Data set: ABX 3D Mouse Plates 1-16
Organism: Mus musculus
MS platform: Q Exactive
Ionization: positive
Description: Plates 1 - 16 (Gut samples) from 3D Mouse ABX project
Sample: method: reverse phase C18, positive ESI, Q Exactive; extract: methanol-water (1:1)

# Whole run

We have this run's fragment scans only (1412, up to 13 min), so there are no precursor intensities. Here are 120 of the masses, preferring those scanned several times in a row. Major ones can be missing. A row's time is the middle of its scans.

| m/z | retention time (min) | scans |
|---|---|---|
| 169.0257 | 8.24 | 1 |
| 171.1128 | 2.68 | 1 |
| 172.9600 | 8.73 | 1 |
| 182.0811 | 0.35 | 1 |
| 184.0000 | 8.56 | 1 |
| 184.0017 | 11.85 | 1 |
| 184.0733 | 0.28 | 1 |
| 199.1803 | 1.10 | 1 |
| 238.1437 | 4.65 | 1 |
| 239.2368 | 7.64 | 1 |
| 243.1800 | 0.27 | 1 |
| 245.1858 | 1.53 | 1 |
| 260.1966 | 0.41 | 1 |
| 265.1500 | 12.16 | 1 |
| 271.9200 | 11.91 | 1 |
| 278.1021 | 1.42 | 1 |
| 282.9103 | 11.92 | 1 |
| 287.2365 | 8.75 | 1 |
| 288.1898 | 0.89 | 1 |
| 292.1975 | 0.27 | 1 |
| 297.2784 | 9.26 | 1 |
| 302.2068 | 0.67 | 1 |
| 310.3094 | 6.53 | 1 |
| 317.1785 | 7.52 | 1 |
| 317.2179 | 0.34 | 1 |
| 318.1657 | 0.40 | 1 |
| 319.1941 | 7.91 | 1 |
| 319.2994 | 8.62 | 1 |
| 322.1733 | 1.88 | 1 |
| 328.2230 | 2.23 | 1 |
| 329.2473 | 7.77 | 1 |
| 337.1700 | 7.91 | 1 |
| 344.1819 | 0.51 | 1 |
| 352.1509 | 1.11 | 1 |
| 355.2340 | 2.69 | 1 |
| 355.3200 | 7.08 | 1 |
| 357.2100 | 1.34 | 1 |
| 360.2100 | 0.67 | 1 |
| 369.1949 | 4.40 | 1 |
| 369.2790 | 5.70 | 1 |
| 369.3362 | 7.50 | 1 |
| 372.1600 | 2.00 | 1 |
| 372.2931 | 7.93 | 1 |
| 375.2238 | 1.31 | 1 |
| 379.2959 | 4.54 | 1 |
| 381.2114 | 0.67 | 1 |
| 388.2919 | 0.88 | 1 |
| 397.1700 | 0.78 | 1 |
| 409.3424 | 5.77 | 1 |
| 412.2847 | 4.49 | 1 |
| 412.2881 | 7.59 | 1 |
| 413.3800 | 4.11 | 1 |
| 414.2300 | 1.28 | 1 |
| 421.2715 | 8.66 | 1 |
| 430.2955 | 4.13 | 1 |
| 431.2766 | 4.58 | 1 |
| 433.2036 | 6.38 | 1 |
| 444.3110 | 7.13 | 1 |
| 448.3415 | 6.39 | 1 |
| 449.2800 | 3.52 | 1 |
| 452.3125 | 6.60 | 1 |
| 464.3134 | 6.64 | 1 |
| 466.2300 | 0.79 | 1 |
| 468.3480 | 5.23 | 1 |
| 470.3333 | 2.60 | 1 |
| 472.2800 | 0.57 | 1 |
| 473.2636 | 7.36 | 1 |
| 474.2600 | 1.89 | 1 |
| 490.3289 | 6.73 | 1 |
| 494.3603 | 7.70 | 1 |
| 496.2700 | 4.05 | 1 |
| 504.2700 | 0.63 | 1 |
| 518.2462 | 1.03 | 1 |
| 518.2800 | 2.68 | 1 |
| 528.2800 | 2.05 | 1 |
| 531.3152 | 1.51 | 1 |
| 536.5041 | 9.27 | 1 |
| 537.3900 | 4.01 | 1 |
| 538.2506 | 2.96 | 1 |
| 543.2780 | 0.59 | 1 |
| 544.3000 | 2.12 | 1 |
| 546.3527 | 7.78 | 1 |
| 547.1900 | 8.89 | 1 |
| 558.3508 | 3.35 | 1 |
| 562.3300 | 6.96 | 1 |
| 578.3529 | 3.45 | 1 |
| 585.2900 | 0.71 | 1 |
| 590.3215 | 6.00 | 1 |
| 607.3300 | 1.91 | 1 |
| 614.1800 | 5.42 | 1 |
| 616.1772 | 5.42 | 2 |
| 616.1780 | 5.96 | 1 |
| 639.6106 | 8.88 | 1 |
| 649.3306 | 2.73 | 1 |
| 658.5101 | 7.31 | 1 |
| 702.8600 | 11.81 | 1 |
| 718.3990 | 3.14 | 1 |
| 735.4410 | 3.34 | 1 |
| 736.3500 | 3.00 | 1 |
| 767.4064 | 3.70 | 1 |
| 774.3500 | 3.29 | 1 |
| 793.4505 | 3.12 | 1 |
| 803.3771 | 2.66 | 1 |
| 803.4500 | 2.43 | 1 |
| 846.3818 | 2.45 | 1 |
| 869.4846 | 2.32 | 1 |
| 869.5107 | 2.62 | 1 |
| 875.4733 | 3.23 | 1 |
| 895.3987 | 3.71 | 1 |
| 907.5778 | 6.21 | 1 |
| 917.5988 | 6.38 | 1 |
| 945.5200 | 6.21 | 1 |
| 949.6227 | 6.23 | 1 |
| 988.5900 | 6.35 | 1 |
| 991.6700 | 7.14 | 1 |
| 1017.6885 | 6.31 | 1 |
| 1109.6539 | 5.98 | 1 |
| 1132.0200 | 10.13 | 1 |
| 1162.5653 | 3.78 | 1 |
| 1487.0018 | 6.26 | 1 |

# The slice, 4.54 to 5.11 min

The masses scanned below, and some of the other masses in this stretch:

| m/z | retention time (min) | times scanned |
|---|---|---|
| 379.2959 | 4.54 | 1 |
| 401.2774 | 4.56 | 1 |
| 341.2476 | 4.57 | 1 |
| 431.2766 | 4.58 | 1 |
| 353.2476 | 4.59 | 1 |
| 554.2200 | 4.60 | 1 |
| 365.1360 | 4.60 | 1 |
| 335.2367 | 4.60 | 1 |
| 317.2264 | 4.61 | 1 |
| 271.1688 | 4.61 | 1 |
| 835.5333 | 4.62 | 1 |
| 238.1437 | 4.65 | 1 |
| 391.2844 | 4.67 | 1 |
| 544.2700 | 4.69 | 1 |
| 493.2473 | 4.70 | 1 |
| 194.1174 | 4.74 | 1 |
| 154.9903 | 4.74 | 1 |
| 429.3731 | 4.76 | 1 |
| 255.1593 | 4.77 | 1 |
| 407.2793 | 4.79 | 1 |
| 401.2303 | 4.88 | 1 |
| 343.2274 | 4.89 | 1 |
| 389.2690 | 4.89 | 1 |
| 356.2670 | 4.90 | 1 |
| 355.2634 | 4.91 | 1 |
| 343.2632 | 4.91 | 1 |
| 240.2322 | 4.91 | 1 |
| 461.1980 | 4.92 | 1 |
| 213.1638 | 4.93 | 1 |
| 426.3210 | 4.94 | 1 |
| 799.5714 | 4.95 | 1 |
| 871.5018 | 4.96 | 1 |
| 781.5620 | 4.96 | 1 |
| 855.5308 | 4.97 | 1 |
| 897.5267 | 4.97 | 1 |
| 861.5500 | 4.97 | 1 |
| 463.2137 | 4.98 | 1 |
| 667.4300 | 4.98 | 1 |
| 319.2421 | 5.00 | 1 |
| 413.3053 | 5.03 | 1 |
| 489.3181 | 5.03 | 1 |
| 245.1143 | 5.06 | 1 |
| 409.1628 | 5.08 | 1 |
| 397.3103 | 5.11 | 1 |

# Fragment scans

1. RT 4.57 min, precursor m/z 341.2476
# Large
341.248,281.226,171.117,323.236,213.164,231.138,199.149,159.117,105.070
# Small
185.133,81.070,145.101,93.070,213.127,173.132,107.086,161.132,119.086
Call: Low-mass fragments fit 173.132 C13H17+, 171.117 C13H15+, 161.132 C12H17+, 159.117 C12H15+, 145.101 C11H13+, 119.086 C9H11+, 107.086 C8H11+, 105.070 C8H9+, 93.070 C7H9+, 81.070 C6H9+.

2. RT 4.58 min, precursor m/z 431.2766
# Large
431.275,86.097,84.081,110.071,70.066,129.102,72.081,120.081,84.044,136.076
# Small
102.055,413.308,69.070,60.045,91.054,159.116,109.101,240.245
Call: Low-mass fragments fit 136.076 C8H10NO+, 120.081 C8H10N+, 110.071 C5H8N3+, 109.101 C8H13+, 102.055 C4H8NO2+, 91.054 C7H7+, 86.097 C5H12N+, 84.081 C5H10N+, 84.044 C4H6NO+, 72.081 C4H10N+, 70.066 C4H8N+, 69.070 C5H9+, 60.045 C2H6NO+. Often a marker: 136.076 (tyrosine immonium), 120.081 (phenylalanine immonium), 110.071 (histidine immonium); isomers are possible. Formula candidates: C22H35N6O3+, score 0.22.

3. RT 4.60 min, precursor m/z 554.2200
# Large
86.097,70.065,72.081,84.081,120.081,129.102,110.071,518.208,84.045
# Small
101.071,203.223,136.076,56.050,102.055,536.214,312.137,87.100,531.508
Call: Low-mass fragments fit 136.076 C8H10NO+, 120.081 C8H10N+, 110.071 C5H8N3+, 102.055 C4H8NO2+, 101.071 C4H9N2O+, 86.097 C5H12N+, 84.081 C5H10N+, 84.045 C4H6NO+, 72.081 C4H10N+, 70.065 C4H8N+, 56.050 C3H6N+. Often a marker: 120.081 (phenylalanine immonium), 110.071 (histidine immonium), 86.097 (leucine or isoleucine immonium); isomers are possible.

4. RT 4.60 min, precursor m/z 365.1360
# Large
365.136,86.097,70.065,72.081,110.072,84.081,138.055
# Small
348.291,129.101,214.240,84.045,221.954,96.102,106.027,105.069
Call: Low-mass fragments fit 138.055 C7H8NO2+, 110.072 C5H8N3+, 86.097 C5H12N+, 84.081 C5H10N+, 84.045 C4H6NO+, 72.081 C4H10N+, 70.065 C4H8N+. Often a marker: 110.072 (histidine immonium), 86.097 (leucine or isoleucine immonium), 84.081 (lysine or pipecolate immonium); isomers are possible. Formula candidates: C18H17N6O3+, score 0.16.

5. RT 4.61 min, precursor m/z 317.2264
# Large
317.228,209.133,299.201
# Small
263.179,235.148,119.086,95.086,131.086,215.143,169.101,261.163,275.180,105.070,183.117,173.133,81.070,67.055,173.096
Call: Tentative composition C24H29+.
Peak formulas, by exact mass: 67.055: C5H7+ | 81.070: C6H9+ | 95.086: C7H11+ | 105.070: C8H9+ | 119.086: C9H11+ | 131.086: C10H11+ | 169.101: C13H13+ | 173.133: C13H17+ | 183.117: C14H15+ | 209.133: C16H17+ | 235.148: C18H19+ (loss of C6H10) | 261.163: C20H21+ (loss of C4H8) | 263.179: C20H23+ (loss of C4H6) | 275.180: C21H23+ (loss of C3H6) | 317.228: C24H29+ precursor

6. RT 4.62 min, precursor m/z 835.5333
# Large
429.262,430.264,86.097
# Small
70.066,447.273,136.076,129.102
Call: Low-mass fragments fit 86.097 C5H12N+, 70.066 C4H8N+.

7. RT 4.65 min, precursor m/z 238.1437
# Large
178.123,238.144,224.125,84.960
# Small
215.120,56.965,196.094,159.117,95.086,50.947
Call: C13H20NO3+; most likely C13H19NO3 as [M+H]+. No structure assigned. A better scan would help confirm this.
Peak formulas, by exact mass: 95.086: C7H11+ | 159.117: C12H15+ (loss of CH5NO3) | 178.123: C11H16NO+ (loss of C2H4O2) | 238.144: C13H20NO3+ precursor

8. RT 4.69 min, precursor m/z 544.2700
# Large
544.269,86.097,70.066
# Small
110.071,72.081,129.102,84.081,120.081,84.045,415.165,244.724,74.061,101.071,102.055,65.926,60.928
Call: The ion is C28H43NNaO6S+. Another ion of the same compound would help confirm this.
Peak formulas, by exact mass: 70.066: C4H8N+ | 72.081: C4H10N+ | 74.061: C3H8NO+ | 84.045: C4H6NO+ | 84.081: C5H10N+ | 86.097: C5H12N+ | 102.055: C4H8NO2+ | 120.081: C8H10N+ | 544.269: C28H43NNaO6S+ precursor

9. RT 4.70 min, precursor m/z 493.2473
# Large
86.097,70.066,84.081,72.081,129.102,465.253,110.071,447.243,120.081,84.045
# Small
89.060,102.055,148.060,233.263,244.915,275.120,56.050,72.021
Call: Precursor loses CO to 465.253, CH2O2 to 447.243. Low-mass fragments fit 120.081 C8H10N+, 110.071 C5H8N3+, 102.055 C4H8NO2+, 89.060 C4H9O2+, 86.097 C5H12N+, 84.081 C5H10N+, 84.045 C4H6NO+, 72.081 C4H10N+, 70.066 C4H8N+. Often a marker: 120.081 (phenylalanine immonium), 110.071 (histidine immonium), 86.097 (leucine or isoleucine immonium); isomers are possible. Formula candidates: C24H37N4O5S+, score 0.43.

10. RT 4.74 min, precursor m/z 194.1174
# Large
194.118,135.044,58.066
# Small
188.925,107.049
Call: [M]+ of C11H16NO2; best candidate, uncertain: (4-carboxyphenyl)methyl-trimethylazanium, C[N+](C)(C)Cc1ccc(C(=O)O)cc1.
Peak formulas, by exact mass: 58.066: C3H8N+ | 107.049: C7H7O+ (loss of C4H9NO) | 135.044: C8H7O2+ (loss of C3H9N) | 194.118: C11H16NO2+ precursor
Possible structures for C11H16NO2 [M]+ (probability): (4-carboxyphenyl)methyl-trimethylazanium, C[N+](C)(C)Cc1ccc(C(=O)O)cc1, p=57% | (3-carboxyphenyl)methyl-trimethylazanium, C[N+](C)(C)Cc1cccc(C(=O)O)c1, p=6% | something else, p=37%

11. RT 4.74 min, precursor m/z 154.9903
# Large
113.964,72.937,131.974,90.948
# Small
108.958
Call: Likely inorganic or metal-containing ion.

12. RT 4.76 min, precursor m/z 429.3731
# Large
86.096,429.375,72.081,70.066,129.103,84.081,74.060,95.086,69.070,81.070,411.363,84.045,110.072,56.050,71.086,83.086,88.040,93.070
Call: Precursor loses H2O to 411.363. Low-mass fragments fit 95.086 C7H11+, 93.070 C7H9+, 88.040 C3H6NO2+, 86.096 C5H12N+, 84.081 C5H10N+, 84.045 C4H6NO+, 83.086 C6H11+, 81.070 C6H9+, 74.060 C3H8NO+, 72.081 C4H10N+, 71.086 C5H11+, 70.066 C4H8N+, 69.070 C5H9+, 56.050 C3H6N+. Often a marker: 86.096 (leucine or isoleucine immonium), 84.081 (lysine or pipecolate immonium), 70.066 (proline immonium); isomers are possible.

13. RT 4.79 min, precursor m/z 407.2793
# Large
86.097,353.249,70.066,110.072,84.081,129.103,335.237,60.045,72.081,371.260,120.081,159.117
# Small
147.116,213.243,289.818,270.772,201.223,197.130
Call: Precursor loses 3 H2O to 353.249. Low-mass fragments fit 159.117 C12H15+, 147.116 C11H15+, 120.081 C8H10N+, 110.072 C5H8N3+, 86.097 C5H12N+, 84.081 C5H10N+, 72.081 C4H10N+, 70.066 C4H8N+, 60.045 C2H6NO+. Often a marker: 110.072 (histidine immonium), 86.097 (leucine or isoleucine immonium), 84.081 (lysine or pipecolate immonium); isomers are possible.

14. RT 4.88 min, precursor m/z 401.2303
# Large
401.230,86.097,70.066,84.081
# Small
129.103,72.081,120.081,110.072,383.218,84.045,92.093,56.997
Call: Low-mass fragments fit 120.081 C8H10N+, 110.072 C5H8N3+, 86.097 C5H12N+, 84.081 C5H10N+, 84.045 C4H6NO+, 72.081 C4H10N+, 70.066 C4H8N+, 56.997 C2HO2+. Often a marker: 120.081 (phenylalanine immonium), 110.072 (histidine immonium), 86.097 (leucine or isoleucine immonium); isomers are possible. Formula candidates: C20H29N6O3+, score 0.31.

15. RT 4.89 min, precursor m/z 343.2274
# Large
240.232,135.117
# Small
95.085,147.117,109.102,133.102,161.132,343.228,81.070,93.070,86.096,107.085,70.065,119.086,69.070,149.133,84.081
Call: Tentative composition C22H31O3+. Much of the strong signal is not assigned to this ion.

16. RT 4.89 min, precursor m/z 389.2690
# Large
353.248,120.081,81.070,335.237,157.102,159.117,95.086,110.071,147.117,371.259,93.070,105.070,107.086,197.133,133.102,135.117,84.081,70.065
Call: Precursor loses H2O to 371.259, 2 H2O to 353.248, 3 H2O to 335.237. Low-mass fragments fit 159.117 C12H15+, 157.102 C12H13+, 147.117 C11H15+, 135.117 C10H15+, 133.102 C10H13+, 120.081 C8H10N+, 110.071 C5H8N3+, 107.086 C8H11+, 105.070 C8H9+, 95.086 C7H11+, 93.070 C7H9+, 84.081 C5H10N+, 81.070 C6H9+, 70.065 C4H8N+. Often a marker: 120.081 (phenylalanine immonium), 110.071 (histidine immonium), 84.081 (lysine or pipecolate immonium); isomers are possible.

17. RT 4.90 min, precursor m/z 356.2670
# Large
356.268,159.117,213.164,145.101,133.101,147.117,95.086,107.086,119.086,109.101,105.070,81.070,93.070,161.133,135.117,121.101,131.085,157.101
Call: Tentative composition C24H35O2+. Likely class: Steroids and steroid derivatives. The selected precursor is its M+1 isotope peak.

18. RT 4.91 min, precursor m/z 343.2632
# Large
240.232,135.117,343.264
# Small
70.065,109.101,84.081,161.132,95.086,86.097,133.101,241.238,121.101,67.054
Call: Low-mass fragments fit 135.117 C10H15+, 109.101 C8H13+, 70.065 C4H8N+.

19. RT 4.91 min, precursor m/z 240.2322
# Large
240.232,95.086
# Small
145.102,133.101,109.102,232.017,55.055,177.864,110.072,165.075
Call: Tentative composition C15H30NO+.

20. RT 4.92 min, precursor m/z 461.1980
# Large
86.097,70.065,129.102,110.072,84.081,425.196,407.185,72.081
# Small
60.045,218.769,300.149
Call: Low-mass fragments fit 110.072 C5H8N3+, 86.097 C5H12N+, 84.081 C5H10N+, 72.081 C4H10N+, 70.065 C4H8N+, 60.045 C2H6NO+. Often a marker: 110.072 (histidine immonium), 86.097 (leucine or isoleucine immonium), 84.081 (lysine or pipecolate immonium); isomers are possible.

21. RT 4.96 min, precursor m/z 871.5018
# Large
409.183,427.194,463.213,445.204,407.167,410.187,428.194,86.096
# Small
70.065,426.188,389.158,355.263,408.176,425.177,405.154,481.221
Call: Low-mass fragments fit 86.096 C5H12N+, 70.065 C4H8N+.

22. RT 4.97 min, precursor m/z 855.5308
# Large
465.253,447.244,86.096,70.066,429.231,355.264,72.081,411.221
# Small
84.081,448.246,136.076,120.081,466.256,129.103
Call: Low-mass fragments fit 136.076 C8H10NO+, 86.096 C5H12N+, 84.081 C5H10N+, 72.081 C4H10N+, 70.066 C4H8N+. Often a marker: 86.096 (leucine or isoleucine immonium); isomers are possible.

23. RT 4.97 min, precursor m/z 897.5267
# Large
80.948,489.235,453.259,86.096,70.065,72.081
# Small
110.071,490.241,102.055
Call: Low-mass fragments fit 86.096 C5H12N+, 72.081 C4H10N+, 70.065 C4H8N+. Often a marker: 86.096 (leucine or isoleucine immonium), 70.065 (proline immonium); isomers are possible.

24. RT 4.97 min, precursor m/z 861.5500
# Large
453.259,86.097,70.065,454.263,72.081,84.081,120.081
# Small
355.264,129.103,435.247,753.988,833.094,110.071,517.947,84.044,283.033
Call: Low-mass fragments fit 120.081 C8H10N+, 86.097 C5H12N+, 84.081 C5H10N+, 72.081 C4H10N+, 70.065 C4H8N+. Often a marker: 86.097 (leucine or isoleucine immonium), 70.065 (proline immonium); isomers are possible.

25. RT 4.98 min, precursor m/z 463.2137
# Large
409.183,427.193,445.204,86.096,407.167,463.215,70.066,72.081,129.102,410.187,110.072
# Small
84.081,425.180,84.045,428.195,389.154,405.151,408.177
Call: Precursor loses H2O to 445.204, 2 H2O to 427.193, 3 H2O to 409.183. Low-mass fragments fit 110.072 C5H8N3+, 86.096 C5H12N+, 84.081 C5H10N+, 84.045 C4H6NO+, 72.081 C4H10N+, 70.066 C4H8N+. Often a marker: 86.096 (leucine or isoleucine immonium); isomers are possible.

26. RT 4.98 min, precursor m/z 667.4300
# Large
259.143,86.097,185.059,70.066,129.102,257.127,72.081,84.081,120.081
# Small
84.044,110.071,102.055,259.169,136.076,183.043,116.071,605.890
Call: Low-mass fragments fit 120.081 C8H10N+, 110.071 C5H8N3+, 86.097 C5H12N+, 84.081 C5H10N+, 84.044 C4H6NO+, 72.081 C4H10N+, 70.066 C4H8N+. Often a marker: 86.097 (leucine or isoleucine immonium), 70.066 (proline immonium); isomers are possible.

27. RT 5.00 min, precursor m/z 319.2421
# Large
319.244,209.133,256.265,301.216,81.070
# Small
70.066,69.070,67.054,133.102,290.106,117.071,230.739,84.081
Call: Low-mass fragments fit 133.102 C10H13+, 84.081 C5H10N+, 81.070 C6H9+, 70.066 C4H8N+, 69.070 C5H9+, 67.054 C5H7+.

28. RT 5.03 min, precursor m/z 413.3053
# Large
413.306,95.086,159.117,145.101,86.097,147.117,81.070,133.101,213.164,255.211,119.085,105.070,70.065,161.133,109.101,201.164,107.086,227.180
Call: Low-mass fragments fit 161.133 C12H17+, 159.117 C12H15+, 147.117 C11H15+, 145.101 C11H13+, 133.101 C10H13+, 119.085 C9H11+, 109.101 C8H13+, 107.086 C8H11+, 105.070 C8H9+, 95.086 C7H11+, 86.097 C5H12N+, 81.070 C6H9+, 70.065 C4H8N+. Often a marker: 86.097 (leucine or isoleucine immonium), 70.065 (proline immonium); isomers are possible.

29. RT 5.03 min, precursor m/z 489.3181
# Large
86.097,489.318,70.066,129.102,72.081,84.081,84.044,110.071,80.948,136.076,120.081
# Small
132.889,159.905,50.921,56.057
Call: Low-mass fragments fit 136.076 C8H10NO+, 120.081 C8H10N+, 110.071 C5H8N3+, 86.097 C5H12N+, 84.081 C5H10N+, 84.044 C4H6NO+, 72.081 C4H10N+, 70.066 C4H8N+. Often a marker: 110.071 (histidine immonium), 86.097 (leucine or isoleucine immonium), 84.081 (lysine or pipecolate immonium); isomers are possible. Formula candidates: C25H41N6O4+, score 0.15.

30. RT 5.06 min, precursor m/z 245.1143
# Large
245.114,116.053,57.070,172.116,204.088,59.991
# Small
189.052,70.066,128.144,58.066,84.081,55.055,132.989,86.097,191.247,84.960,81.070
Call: Tentative composition C11H21N2S2+.
Peak formulas, by exact mass: 55.055: C4H7+ | 57.070: C4H9+ | 58.066: C3H8N+ | 59.991: CH2NS+ | 70.066: C4H8N+ | 84.081: C5H10N+ | 116.053: C5H10NS+ | 128.144: C8H18N+ | 132.989: C3H5N2S2+ | 172.116: C9H18NS+ (loss of C2H3NS) | 189.052: C7H13N2S2+ (loss of C4H8) | 204.088: C9H18NS2+ (loss of C2H3N) | 245.114: C11H21N2S2+ precursor

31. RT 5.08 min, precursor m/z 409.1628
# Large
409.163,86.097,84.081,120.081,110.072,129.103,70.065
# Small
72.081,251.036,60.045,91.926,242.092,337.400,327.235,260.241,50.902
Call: Low-mass fragments fit 120.081 C8H10N+, 110.072 C5H8N3+, 86.097 C5H12N+, 84.081 C5H10N+, 72.081 C4H10N+, 70.065 C4H8N+, 60.045 C2H6NO+. Often a marker: 120.081 (phenylalanine immonium), 110.072 (histidine immonium), 86.097 (leucine or isoleucine immonium); isomers are possible.

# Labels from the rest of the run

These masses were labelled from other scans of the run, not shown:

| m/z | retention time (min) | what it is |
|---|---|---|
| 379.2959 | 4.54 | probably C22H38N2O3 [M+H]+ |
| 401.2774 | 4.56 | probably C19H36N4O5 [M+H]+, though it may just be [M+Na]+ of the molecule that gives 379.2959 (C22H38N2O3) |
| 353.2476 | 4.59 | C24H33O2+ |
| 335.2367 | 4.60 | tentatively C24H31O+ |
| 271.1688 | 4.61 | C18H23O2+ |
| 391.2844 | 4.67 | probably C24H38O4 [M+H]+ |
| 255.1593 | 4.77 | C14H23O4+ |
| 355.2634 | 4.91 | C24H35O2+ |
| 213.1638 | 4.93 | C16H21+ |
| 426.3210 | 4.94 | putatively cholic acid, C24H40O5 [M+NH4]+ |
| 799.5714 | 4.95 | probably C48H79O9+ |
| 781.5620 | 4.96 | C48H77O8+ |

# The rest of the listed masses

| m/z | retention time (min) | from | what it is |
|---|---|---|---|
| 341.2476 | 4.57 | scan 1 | unknown |
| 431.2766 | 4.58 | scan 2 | unknown |
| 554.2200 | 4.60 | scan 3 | unknown |
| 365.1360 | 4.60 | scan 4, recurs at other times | unknown (perhaps background, or a peak's tail) |
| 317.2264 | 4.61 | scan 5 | tentatively C24H29+ |
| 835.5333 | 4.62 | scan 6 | unknown |
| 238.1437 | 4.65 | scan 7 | probably C13H19NO3 [M+H]+ |
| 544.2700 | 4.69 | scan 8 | probably C28H43NNaO6S+ |
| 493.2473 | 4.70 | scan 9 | unknown |
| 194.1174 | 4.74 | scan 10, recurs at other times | tentatively (4-carboxyphenyl)methyl-trimethylazanium, C11H16NO2 [M]+, usually a lab contaminant (perhaps background, or a peak's tail) |
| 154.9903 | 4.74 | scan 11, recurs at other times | probably an inorganic or metal-containing ion (perhaps background, or a peak's tail) |
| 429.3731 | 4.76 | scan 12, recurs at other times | unknown (perhaps background, or a peak's tail) |
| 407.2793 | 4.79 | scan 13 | unknown |
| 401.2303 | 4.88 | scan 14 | unknown |
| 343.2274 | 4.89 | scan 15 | tentatively C22H31O3+ (the spectrum may be mixed) |
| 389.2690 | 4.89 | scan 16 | unknown |
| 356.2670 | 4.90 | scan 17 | perhaps an isotope peak of C24H35O2+ |
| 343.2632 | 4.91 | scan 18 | unknown |
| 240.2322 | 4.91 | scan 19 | tentatively C15H30NO+ |
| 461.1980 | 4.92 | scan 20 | unknown |
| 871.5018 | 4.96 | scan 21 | unknown |
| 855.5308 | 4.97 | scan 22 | unknown |
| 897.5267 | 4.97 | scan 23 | unknown |
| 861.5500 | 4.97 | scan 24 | unknown |
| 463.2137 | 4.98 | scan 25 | unknown |
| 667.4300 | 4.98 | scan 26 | unknown |
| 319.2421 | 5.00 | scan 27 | unknown |
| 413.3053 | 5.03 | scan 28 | unknown |
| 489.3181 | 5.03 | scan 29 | unknown |
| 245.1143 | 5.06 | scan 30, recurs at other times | tentatively C11H21N2S2+ (perhaps background, or a peak's tail) |
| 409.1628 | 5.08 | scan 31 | unknown |
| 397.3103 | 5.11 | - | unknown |